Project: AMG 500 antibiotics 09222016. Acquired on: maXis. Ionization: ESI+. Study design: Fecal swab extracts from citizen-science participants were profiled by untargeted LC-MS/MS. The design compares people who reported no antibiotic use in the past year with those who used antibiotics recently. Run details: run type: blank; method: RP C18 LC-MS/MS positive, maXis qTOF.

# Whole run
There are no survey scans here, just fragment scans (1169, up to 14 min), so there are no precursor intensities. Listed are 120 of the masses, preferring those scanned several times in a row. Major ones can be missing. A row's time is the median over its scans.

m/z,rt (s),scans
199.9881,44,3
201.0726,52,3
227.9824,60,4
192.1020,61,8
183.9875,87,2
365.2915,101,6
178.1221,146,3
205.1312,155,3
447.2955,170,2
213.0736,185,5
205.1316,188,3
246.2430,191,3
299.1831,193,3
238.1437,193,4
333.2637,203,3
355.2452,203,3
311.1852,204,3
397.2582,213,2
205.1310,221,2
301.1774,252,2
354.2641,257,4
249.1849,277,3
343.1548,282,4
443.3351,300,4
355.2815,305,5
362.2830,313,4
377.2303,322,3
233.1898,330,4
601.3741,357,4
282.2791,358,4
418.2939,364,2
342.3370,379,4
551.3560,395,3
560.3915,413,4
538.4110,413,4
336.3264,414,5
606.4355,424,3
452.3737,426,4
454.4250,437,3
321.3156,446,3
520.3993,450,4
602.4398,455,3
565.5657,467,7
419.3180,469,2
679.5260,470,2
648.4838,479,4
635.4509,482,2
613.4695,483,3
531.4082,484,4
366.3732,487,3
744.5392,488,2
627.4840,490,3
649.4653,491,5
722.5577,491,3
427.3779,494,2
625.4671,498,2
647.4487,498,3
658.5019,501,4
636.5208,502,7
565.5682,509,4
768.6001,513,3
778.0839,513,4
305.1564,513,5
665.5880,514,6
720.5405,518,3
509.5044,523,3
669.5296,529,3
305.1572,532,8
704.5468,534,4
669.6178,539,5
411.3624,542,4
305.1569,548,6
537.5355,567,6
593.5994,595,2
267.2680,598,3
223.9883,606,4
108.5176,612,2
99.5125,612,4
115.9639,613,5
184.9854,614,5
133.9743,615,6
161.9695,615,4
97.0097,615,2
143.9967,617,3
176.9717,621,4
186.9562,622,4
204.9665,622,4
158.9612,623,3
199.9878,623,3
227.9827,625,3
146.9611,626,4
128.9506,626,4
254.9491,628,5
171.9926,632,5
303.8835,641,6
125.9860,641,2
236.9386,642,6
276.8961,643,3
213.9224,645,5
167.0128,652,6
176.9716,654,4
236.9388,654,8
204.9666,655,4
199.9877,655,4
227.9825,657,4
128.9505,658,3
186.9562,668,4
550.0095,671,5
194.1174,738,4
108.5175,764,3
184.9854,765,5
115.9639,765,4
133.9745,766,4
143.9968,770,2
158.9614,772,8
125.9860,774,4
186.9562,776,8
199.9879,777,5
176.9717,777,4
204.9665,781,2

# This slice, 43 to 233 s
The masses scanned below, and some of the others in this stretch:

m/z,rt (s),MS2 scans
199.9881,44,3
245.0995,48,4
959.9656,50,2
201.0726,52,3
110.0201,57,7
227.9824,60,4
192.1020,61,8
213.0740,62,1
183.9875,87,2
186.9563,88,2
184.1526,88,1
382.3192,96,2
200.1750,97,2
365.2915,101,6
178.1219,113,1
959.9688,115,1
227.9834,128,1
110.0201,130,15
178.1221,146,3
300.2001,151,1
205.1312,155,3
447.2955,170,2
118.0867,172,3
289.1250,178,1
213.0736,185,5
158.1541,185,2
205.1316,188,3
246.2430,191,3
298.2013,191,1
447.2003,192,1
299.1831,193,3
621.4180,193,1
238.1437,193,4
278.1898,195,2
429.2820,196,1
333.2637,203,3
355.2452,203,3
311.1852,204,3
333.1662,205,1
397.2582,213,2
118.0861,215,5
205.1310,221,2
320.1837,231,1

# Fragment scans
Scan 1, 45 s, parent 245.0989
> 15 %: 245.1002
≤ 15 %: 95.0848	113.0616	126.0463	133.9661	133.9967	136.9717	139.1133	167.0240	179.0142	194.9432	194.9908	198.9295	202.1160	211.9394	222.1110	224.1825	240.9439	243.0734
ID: Best ion formula, uncertain: C9H18NaO6+. Another ion of the same compound would help confirm this.

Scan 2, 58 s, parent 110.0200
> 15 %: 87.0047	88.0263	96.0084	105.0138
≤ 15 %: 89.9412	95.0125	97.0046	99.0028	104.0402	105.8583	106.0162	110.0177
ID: Formula: undetermined. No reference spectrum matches.

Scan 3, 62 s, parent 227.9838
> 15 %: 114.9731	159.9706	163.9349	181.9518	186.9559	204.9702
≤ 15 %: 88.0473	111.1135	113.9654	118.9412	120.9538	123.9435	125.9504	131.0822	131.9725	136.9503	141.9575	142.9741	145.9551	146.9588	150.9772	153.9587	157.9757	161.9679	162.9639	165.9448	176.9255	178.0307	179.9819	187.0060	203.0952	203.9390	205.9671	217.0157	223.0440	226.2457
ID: Reads as inorganic or metal-containing ion. This scan alone may not settle the call.

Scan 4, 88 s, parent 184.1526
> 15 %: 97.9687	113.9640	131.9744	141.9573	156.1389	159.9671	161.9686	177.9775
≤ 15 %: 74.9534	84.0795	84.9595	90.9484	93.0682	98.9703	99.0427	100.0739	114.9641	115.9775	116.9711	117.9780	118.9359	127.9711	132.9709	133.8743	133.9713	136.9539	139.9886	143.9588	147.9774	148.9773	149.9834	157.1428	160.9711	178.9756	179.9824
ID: Ion formula C10H19N2O+; adduct and structure open. What was isolated is the M+1 isotope of that ion.

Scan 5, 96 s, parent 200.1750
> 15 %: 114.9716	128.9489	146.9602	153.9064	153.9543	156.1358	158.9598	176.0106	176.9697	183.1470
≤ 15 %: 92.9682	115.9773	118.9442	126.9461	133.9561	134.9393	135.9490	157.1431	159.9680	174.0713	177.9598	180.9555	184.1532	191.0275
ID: Best ion formula, uncertain: C10H22N3O+. This scan alone may not settle the call. Some main peaks are unassigned, so the spectrum may be mixed.

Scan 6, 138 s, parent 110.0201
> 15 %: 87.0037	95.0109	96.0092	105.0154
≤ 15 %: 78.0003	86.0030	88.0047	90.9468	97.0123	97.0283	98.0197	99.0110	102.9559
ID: Reads as inorganic or metal-containing ion. This scan alone may not settle the call.

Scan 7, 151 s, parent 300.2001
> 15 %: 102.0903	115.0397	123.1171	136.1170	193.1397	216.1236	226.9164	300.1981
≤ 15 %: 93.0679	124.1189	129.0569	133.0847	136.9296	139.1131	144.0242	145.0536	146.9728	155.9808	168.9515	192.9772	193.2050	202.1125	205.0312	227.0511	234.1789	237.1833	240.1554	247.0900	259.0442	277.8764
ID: Best ion formula, uncertain: C12H30NO7+. This scan alone may not settle the call.

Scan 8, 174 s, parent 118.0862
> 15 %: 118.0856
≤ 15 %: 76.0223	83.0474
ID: Ion formula C5H12NO2+; adduct and structure open. This scan alone may not settle the call.

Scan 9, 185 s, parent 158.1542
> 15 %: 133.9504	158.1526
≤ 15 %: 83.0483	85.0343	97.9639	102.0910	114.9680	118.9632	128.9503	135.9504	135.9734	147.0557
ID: Best ion formula, uncertain: C9H20NO+.

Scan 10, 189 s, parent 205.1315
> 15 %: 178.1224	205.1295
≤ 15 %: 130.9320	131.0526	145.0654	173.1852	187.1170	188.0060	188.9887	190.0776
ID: Best ion formula, uncertain: C10H18N2NaO+. This scan alone may not settle the call.

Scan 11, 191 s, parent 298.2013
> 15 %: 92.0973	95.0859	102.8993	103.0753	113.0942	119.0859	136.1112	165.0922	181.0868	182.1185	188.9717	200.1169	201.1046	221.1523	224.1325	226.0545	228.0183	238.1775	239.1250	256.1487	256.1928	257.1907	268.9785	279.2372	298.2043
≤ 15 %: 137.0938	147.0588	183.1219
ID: Best ion formula, uncertain: C16H28NO4+. This scan alone may not settle the call.

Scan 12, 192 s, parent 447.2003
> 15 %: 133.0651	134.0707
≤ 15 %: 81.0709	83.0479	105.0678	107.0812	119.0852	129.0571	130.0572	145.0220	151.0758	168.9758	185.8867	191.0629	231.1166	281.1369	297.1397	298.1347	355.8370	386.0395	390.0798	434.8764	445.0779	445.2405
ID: Best ion formula, uncertain: C24H31O8+.
Peak formulas, by exact mass: 281.1369: C15H21O5+; 231.1166: C18H15+; 151.0758: C9H11O2+; 133.0651: C9H9O+; 119.0852: C9H11+; 81.0709: C6H9+

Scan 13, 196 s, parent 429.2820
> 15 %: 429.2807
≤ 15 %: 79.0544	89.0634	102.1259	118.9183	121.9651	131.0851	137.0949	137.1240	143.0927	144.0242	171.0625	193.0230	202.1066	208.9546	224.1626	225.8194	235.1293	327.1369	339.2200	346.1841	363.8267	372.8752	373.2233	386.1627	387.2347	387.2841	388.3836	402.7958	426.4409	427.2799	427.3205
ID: Losses from the precursor: C3H6 to 387.2347. Formula: undetermined. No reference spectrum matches.

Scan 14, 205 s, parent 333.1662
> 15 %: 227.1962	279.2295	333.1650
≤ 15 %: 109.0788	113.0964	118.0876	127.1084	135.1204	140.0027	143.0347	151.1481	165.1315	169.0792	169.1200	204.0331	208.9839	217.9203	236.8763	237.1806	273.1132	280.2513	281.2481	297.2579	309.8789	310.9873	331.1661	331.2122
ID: Best ion formula, uncertain: C17H26NaO5+. Another ion of the same compound would help confirm this. Some main peaks are unassigned, so the spectrum may be mixed.

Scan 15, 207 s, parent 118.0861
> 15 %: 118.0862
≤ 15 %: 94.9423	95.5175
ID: Best ion formula, uncertain: C5H12NO2+. This scan alone may not settle the call.

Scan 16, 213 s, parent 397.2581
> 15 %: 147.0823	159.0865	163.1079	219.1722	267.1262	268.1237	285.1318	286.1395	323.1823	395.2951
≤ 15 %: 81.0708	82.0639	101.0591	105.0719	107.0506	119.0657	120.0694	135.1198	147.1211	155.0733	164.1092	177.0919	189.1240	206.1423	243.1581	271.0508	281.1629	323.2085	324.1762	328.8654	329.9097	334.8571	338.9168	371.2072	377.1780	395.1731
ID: Best ion formula, uncertain: C22H37O6+. Some main peaks are unassigned, so the spectrum may be mixed.

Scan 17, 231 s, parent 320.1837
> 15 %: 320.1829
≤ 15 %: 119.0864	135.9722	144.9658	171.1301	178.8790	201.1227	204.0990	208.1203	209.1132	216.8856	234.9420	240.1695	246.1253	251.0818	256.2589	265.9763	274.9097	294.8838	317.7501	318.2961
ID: Best ion formula, uncertain: C16H27NNaO4+. This scan alone may not settle the call.

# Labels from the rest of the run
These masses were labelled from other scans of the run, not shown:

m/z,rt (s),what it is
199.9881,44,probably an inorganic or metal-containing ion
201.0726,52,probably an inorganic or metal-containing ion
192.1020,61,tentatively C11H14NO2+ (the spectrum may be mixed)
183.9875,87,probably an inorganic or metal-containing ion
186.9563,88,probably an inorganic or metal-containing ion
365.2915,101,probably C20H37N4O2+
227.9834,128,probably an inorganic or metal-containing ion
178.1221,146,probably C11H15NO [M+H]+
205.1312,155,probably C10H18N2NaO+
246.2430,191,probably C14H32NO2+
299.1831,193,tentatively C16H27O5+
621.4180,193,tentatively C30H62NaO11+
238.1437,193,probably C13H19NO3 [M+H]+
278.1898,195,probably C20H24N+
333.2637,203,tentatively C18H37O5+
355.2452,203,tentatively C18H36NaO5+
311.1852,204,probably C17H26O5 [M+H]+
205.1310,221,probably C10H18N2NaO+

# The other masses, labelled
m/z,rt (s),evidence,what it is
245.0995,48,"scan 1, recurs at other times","tentatively C9H18NaO6+ (perhaps background, or a peak's tail)"
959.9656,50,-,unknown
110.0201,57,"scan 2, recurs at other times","unknown (perhaps background, or a peak's tail)"
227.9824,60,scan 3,probably an inorganic or metal-containing ion
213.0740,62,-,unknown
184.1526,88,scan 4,perhaps an isotope peak of C10H19N2O+
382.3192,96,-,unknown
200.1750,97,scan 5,tentatively C10H22N3O+ (the spectrum may be mixed)
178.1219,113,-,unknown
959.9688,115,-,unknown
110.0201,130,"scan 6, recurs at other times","probably an inorganic or metal-containing ion (perhaps background, or a peak's tail)"
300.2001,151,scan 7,tentatively C12H30NO7+
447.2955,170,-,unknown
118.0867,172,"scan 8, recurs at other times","probably C5H12NO2+ (perhaps background, or a peak's tail)"
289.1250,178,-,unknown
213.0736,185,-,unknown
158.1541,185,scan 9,tentatively C9H20NO+
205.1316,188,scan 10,tentatively C10H18N2NaO+
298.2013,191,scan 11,tentatively C16H28NO4+
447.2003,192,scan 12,tentatively C24H31O8+
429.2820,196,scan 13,unknown
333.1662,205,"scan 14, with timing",probably [M+Na]+ of the molecule that gives 311.1852 (C17H26O5)
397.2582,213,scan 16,tentatively C22H37O6+ (the spectrum may be mixed)
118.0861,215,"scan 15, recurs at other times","tentatively C5H12NO2+ (perhaps background, or a peak's tail)"
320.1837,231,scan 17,tentatively C16H27NNaO4+

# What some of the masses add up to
- At 204 s, 2 masses probably come from one molecule, C17H26O5: 311.1852 [M+H]+ and 333.1662 [M+Na]+.